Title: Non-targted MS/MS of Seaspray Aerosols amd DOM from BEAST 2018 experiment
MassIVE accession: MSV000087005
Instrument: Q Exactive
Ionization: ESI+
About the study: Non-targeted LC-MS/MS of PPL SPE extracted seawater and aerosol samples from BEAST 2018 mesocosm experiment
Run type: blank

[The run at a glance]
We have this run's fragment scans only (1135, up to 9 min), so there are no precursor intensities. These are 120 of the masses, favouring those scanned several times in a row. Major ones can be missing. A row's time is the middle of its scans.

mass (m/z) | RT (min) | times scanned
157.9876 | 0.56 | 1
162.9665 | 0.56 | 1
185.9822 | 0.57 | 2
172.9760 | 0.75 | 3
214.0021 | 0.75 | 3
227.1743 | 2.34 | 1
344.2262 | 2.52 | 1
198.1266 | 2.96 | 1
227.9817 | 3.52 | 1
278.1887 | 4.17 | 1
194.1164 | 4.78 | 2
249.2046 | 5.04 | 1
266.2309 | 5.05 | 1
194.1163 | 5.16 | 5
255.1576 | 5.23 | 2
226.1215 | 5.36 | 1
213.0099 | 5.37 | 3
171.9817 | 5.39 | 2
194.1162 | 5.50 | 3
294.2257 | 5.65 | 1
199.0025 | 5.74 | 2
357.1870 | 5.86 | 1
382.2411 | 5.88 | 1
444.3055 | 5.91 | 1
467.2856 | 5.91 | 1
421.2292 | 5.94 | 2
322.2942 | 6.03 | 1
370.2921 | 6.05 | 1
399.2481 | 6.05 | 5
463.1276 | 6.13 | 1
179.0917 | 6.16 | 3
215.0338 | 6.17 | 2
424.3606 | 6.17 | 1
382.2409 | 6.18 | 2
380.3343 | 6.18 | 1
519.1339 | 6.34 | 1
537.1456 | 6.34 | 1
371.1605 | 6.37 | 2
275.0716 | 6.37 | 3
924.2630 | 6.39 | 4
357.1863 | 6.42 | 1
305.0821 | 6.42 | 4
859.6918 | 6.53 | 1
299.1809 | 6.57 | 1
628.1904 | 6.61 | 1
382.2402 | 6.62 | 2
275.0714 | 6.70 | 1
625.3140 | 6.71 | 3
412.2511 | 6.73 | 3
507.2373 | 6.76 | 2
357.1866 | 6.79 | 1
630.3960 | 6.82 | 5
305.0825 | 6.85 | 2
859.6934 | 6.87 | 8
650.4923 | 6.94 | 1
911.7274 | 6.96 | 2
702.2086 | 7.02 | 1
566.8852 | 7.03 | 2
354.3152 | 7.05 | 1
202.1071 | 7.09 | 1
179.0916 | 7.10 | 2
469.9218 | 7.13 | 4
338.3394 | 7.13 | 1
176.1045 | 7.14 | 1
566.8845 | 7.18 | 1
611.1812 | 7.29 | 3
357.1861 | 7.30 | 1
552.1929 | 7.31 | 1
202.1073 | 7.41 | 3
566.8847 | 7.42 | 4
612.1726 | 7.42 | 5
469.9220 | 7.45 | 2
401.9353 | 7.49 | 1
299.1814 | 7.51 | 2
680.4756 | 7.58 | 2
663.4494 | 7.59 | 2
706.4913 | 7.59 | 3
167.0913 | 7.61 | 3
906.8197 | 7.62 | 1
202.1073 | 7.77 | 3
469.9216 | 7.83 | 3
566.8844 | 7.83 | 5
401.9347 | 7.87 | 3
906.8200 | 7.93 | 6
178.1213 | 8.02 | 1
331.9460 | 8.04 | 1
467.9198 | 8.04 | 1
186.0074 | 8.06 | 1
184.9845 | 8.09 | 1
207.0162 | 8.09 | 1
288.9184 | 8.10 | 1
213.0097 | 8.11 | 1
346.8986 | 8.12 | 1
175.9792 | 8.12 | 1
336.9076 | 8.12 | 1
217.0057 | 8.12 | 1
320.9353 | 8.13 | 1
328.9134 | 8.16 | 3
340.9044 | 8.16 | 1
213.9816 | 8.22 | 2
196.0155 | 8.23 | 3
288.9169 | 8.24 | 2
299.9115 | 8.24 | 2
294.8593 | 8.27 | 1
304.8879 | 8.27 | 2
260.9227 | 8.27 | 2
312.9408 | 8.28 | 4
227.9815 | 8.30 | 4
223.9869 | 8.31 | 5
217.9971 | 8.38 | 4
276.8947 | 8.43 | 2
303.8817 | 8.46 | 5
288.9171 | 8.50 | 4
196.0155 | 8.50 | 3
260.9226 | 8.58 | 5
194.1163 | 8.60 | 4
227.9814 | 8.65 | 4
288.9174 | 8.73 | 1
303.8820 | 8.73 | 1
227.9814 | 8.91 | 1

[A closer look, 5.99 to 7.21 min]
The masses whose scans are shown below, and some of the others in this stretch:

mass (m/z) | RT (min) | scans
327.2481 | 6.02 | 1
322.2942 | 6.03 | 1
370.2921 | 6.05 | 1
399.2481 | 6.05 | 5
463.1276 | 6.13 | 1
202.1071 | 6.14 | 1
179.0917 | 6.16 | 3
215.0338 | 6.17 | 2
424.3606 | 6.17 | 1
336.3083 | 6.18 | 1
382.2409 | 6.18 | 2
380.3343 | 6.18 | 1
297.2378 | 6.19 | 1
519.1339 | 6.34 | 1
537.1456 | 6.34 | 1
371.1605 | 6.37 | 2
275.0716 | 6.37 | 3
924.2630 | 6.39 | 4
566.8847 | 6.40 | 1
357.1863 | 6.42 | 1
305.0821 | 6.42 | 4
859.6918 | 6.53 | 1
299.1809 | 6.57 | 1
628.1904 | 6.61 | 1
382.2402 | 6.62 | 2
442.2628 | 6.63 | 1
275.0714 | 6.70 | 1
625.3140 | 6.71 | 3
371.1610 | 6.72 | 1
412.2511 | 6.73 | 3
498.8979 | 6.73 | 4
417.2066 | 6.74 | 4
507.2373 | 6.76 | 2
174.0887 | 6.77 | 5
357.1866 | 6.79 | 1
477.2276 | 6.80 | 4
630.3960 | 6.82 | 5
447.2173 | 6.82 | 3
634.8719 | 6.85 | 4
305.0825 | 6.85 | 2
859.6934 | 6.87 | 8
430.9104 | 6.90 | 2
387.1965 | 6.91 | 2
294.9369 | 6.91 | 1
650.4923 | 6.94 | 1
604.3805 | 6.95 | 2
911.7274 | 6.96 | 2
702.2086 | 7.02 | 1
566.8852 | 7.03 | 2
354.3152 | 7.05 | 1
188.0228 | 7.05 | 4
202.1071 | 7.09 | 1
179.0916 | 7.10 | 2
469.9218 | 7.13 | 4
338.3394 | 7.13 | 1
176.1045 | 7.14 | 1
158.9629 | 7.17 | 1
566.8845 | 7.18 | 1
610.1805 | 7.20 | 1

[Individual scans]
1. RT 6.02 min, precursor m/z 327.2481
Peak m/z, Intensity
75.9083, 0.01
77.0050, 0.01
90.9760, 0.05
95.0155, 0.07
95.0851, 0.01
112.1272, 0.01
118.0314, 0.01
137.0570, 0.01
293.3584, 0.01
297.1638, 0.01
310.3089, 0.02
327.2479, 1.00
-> Composition C17H36NaO4+; not identified further. This ion alone may not settle the call.

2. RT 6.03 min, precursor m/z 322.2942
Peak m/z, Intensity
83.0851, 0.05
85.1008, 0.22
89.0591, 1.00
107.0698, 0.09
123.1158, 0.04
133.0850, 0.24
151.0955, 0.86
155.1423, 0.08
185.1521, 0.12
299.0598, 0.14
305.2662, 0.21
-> Tentatively 2-[2-(2-undecoxyethoxy)ethoxy]ethanol, CCCCCCCCCCCOCCOCCOCCO or a related isomer (C17H36O4, [M+NH4]+). Confidence 0.69. Class: Organooxygen compounds.
Peaks: 305.2662: C17H37O4+ (loss of NH3); 155.1423: C10H19O+; 151.0955: C6H15O4+ (loss of C11H25N); 123.1158: C9H15+; 107.0698: C4H11O3+; 85.1008: C6H13+; 83.0851: C6H11+

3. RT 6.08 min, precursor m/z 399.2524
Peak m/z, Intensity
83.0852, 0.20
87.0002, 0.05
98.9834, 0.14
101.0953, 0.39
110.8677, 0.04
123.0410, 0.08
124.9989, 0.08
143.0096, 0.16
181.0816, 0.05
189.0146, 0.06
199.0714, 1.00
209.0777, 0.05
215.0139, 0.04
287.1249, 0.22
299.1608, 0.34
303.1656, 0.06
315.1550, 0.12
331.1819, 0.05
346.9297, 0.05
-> Unknown.

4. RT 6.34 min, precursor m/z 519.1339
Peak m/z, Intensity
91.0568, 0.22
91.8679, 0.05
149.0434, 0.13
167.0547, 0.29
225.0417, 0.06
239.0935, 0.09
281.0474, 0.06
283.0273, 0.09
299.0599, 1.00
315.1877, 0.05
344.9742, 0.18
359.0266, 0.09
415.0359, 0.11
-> Reads as siloxane background ion. Confidence 0.95.

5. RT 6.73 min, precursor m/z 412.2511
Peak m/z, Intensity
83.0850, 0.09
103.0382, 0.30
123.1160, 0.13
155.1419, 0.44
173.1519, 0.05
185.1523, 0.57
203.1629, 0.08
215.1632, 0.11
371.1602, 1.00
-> Likely formula C18H34O9 ([M+NH4]+, ion C18H38NO9+). Confidence 0.86.
Peaks: 215.1632: C12H23O3+ (loss of C6H15NO6); 203.1629: C11H23O3+; 185.1523: C11H21O2+; 173.1519: C10H21O2+; 155.1419: C10H19O+; 123.1160: C9H15+; 103.0382: C4H7O3+; 83.0850: C6H11+

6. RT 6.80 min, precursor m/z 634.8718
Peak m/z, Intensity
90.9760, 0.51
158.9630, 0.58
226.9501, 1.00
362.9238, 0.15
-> Reads as salt cluster ion. Confidence 0.80.

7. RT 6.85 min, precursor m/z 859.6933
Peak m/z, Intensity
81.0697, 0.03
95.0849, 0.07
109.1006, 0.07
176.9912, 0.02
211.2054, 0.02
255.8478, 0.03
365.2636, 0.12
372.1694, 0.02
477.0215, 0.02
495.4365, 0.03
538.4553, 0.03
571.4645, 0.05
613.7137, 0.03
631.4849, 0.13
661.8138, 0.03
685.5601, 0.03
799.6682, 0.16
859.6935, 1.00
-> Likely formula C51H96O8 ([M+Na]+, ion C51H96NaO8+). Confidence 0.93.
Structure candidates for C51H96O8 [M+Na]+, most likely first: CCCCCCCCCCCCCC(=O)OCC(COC(=O)CCCCCCCC(CCCCCCCCC)OC(C)=O)OC(=O)CCCCCCCCCCCCC (in silico): 17%; CCCCCCCCCCCCCC(=O)OCC(COC(=O)CCCCCCCCC(CCCCCCCC)OC(C)=O)OC(=O)CCCCCCCCCCCCC (in silico): 4%; CCCCCCCCCCCCCC(=O)OCC(COC(=O)CCCCCCCCCCC(CCCCCC)OC(C)=O)OC(=O)CCCCCCCCCCCCC (in silico): 3%; something else: 76%
Peaks: 859.6935: C51H96NaO8+ precursor; 631.4849: C37H68NaO6+; 571.4645: C35H64NaO4+; 365.2636: C20H38NaO4+; 109.1006: C8H13+; 95.0849: C7H11+; 81.0697: C6H9+

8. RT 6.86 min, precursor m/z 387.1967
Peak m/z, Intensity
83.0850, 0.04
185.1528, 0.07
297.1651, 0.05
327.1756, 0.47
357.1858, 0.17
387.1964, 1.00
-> Best ion formula, uncertain: C17H32NaO8+. Confidence 0.70.
Peaks: 387.1964: C17H32NaO8+ precursor; 357.1858: C16H30NaO7+ (loss of CH2O); 327.1756: C15H28NaO6+ (loss of C2H4O2); 297.1651: C14H26NaO5+ (loss of C3H6O3); 185.1528: C11H21O2+; 83.0850: C6H11+

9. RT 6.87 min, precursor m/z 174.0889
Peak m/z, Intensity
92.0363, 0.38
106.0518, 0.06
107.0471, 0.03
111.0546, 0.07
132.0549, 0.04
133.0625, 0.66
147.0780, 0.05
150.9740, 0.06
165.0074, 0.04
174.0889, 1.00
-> Unassigned.

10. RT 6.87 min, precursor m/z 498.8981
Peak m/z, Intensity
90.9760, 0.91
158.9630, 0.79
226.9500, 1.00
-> Reads as salt cluster ion. Confidence 0.96.

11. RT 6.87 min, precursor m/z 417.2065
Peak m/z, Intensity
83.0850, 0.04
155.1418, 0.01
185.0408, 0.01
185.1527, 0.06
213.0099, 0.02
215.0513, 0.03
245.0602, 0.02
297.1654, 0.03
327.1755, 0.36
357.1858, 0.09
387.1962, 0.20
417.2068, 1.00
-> Likely formula C18H34O9 ([M+Na]+, ion C18H34NaO9+). This ion alone may not settle the call. Confidence 0.84.
Peaks: 417.2068: C18H34NaO9+ precursor; 387.1962: C17H32NaO8+ (loss of CH2O); 357.1858: C16H30NaO7+ (loss of C2H4O2); 327.1755: C15H28NaO6+ (loss of C3H6O3); 297.1654: C14H26NaO5+ (loss of C4H8O4); 215.0513: C7H12NaO6+; 185.1527: C11H21O2+; 185.0408: C6H10NaO5+; 155.1418: C10H19O+; 83.0850: C6H11+

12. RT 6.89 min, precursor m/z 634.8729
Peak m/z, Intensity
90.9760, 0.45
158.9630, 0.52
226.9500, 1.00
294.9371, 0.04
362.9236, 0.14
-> Reads as salt cluster ion. Confidence 0.80.

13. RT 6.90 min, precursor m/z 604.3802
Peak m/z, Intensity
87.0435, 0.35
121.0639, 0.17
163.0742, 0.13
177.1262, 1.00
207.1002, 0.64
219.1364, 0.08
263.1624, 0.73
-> [M+NH4]+ of C34H50O8, probably Cc1cc(CCC(=O)OCCOCCOCCOC(=O)CCc2cc(C)c(O)c(C(C)(C)C)c2)cc(C(C)(C)C)c1O. Confidence 0.85. Class: Benzene and substituted derivatives.
Structure candidates for C34H50O8 [M+NH4]+, most likely first: Cc1cc(CCC(=O)OCCOCCOCCOC(=O)CCc2cc(C)c(O)c(C(C)(C)C)c2)cc(C(C)(C)C)c1O: 85%; something else: 15%
Peaks: 263.1624: C16H23O3+ (piece *CCOC(=O)CCc1cc(C)c(O)c(C(C)(C)C)c1); 219.1364: C14H19O2+ (piece *C(=O)CCc1cc(C)c(O)c(C(C)(C)C)c1); 207.1002: C12H15O3+; 177.1262: C12H17O+ (piece *Cc1cc(C)c(O)c(C(C)(C)C)c1); 163.0742: C10H11O2+; 121.0639: C8H9O+; 87.0435: C4H7O2+

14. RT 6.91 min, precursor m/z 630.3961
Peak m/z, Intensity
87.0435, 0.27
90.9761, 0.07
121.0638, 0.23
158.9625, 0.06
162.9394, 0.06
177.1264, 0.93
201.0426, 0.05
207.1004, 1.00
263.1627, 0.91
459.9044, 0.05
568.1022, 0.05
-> Best ion formula, uncertain: C36H56NO8+. Confidence 0.63.
Peaks: 263.1627: C16H23O3+; 207.1004: C12H15O3+; 177.1264: C12H17O+; 121.0638: C8H9O+; 87.0435: C4H7O2+

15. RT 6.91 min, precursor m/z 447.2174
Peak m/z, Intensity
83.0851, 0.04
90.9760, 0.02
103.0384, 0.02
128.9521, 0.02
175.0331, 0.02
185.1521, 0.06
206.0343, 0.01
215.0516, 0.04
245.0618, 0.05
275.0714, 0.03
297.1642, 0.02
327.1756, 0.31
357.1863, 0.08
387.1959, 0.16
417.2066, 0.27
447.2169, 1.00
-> Best ion formula, uncertain: C19H36NaO10+. This ion alone may not settle the call. Confidence 0.78.
Peaks: 447.2169: C19H36NaO10+ precursor; 417.2066: C18H34NaO9+ (loss of CH2O); 387.1959: C17H32NaO8+ (loss of C2H4O2); 357.1863: C16H30NaO7+ (loss of C3H6O3); 327.1756: C15H28NaO6+ (loss of C4H8O4); 297.1642: C14H26NaO5+ (loss of C5H10O5); 275.0714: C9H16NaO8+ (loss of C10H20O2); 245.0618: C8H14NaO7+; 215.0516: C7H12NaO6+; 185.1521: C11H21O2+; 103.0384: C4H7O3+; 83.0851: C6H11+

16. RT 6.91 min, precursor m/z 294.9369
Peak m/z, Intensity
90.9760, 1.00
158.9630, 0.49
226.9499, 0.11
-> Reads as salt cluster ion. Confidence 0.80.

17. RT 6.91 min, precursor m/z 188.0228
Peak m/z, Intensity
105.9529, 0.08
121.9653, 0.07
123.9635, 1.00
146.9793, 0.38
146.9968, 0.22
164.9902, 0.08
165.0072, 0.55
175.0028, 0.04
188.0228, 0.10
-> Probably not a sample metabolite as such: iron adduct ion, FeC5H12N2O2+. Confidence 0.81.

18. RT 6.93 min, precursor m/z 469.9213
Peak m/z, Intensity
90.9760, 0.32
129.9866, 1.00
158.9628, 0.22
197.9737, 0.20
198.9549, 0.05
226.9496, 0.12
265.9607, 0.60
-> Reads as inorganic or metal-containing ion. Confidence 0.80.

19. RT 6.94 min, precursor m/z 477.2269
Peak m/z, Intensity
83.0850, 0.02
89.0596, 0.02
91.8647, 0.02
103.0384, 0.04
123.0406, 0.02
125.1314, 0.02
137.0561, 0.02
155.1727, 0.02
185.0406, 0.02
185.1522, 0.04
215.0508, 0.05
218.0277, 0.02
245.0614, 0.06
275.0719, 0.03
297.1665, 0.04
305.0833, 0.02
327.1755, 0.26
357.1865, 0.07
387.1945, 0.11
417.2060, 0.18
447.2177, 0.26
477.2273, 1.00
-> Best ion formula, uncertain: C20H38NaO11+. Confidence 0.66.
Peaks: 477.2273: C20H38NaO11+ precursor; 447.2177: C19H36NaO10+ (loss of CH2O); 417.2060: C18H34NaO9+ (loss of C2H4O2); 387.1945: C17H32NaO8+ (loss of C3H6O3); 357.1865: C16H30NaO7+ (loss of C4H8O4); 327.1755: C15H28NaO6+ (loss of C5H10O5); 305.0833: C10H18NaO9+ (loss of C10H20O2); 297.1665: C14H26NaO5+ (loss of C6H12O6); 275.0719: C9H16NaO8+; 245.0614: C8H14NaO7+; 215.0508: C7H12NaO6+; 185.1522: C11H21O2+; 185.0406: C6H10NaO5+; 137.0561: C6H10NaO2+; 125.1314: C9H17+; 123.0406: C5H8NaO2+; 103.0384: C4H7O3+; 89.0596: C4H9O2+; 83.0850: C6H11+

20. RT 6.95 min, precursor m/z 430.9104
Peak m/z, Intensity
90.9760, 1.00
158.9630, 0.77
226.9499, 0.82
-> Reads as salt cluster ion. Confidence 0.84.

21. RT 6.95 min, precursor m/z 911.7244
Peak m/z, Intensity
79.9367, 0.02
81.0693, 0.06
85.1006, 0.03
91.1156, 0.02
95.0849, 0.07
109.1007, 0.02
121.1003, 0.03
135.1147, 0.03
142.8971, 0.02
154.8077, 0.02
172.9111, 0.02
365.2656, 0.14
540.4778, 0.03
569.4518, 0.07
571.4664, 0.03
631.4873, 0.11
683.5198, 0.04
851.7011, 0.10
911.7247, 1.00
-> Precursor loses C2H4O2 to 851.7011.

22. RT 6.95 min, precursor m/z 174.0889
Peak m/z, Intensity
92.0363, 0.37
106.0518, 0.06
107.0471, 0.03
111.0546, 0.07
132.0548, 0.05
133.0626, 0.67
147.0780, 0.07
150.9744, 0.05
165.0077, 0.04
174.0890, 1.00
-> Precursor loses HCN to 147.0780.

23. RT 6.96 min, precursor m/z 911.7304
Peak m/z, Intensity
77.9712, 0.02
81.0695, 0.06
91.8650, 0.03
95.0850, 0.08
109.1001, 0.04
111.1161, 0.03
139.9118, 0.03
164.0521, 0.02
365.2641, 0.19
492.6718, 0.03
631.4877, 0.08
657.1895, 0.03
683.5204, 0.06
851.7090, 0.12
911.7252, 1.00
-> Precursor loses C2H4O2 to 851.7090.

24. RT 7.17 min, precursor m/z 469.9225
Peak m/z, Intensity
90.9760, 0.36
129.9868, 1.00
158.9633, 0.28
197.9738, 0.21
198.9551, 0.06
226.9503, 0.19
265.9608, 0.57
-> Reads as inorganic or metal-containing ion. Confidence 0.80.

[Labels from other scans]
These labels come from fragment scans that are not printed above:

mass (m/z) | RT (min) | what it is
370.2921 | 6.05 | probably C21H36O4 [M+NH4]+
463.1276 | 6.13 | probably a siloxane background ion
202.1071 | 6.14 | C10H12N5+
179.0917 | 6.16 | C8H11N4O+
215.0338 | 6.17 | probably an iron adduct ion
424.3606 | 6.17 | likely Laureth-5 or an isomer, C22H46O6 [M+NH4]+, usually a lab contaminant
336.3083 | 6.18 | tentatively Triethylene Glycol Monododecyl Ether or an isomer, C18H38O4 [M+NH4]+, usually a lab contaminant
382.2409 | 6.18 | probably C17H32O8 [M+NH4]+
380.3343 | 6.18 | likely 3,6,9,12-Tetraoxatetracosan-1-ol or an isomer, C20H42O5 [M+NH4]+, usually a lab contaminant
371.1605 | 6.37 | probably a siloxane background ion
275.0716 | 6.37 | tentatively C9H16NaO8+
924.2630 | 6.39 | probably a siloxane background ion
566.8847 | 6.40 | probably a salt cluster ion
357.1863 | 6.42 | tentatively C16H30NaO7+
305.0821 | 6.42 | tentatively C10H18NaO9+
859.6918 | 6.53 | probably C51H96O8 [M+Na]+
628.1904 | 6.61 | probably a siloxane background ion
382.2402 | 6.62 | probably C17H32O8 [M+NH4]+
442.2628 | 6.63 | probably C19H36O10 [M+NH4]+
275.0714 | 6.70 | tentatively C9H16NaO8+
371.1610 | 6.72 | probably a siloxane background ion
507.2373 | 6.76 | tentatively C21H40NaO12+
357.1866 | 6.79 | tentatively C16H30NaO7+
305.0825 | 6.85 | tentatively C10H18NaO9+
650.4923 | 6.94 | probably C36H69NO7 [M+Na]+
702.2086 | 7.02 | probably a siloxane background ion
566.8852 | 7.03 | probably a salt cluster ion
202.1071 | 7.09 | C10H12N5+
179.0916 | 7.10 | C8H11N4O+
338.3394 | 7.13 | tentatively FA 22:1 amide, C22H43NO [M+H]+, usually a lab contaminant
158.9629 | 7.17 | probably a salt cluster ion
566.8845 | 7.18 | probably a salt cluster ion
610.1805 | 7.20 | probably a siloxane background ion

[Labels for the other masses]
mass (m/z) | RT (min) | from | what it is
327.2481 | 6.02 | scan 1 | probably C17H36NaO4+
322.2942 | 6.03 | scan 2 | tentatively 2-[2-(2-undecoxyethoxy)ethoxy]ethanol or an isomer, C17H36O4 [M+NH4]+, usually a lab contaminant
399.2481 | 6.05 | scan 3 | unknown
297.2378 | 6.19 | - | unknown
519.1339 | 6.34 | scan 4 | probably a siloxane background ion
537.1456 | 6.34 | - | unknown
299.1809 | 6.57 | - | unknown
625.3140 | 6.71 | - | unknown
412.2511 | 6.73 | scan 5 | probably C18H34O9 [M+NH4]+
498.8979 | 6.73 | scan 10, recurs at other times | probably a salt cluster ion (perhaps background, or a peak's tail)
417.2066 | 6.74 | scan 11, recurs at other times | probably C18H34O9 [M+Na]+ (perhaps background, or a peak's tail)
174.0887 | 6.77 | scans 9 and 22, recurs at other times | unknown (perhaps background, or a peak's tail)
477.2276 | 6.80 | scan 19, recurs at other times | tentatively C20H38NaO11+ (perhaps background, or a peak's tail)
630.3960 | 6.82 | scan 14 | tentatively C36H56NO8+
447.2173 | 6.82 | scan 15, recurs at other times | tentatively C19H36NaO10+ (perhaps background, or a peak's tail)
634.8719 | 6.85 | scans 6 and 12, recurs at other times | probably a salt cluster ion (perhaps background, or a peak's tail)
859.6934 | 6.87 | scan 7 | probably C51H96O8 [M+Na]+
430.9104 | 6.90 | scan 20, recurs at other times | probably a salt cluster ion (perhaps background, or a peak's tail)
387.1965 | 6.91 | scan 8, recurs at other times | tentatively C17H32NaO8+ (perhaps background, or a peak's tail)
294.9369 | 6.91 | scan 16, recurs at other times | probably a salt cluster ion (perhaps background, or a peak's tail)
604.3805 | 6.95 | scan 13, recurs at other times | likely Cc1cc(CCC(=O)OCCOCCOCCOC(=O)CCc2cc(C)c(O)c(C(C)(C)C)c2)cc(C(C)(C)C)c1O, C34H50O8 [M+NH4]+, usually a lab contaminant (perhaps background, or a peak's tail)
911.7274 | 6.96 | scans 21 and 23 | unknown
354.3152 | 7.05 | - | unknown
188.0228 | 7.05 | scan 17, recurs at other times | probably an iron adduct ion (perhaps background, or a peak's tail)
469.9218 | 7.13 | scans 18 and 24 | probably an inorganic or metal-containing ion
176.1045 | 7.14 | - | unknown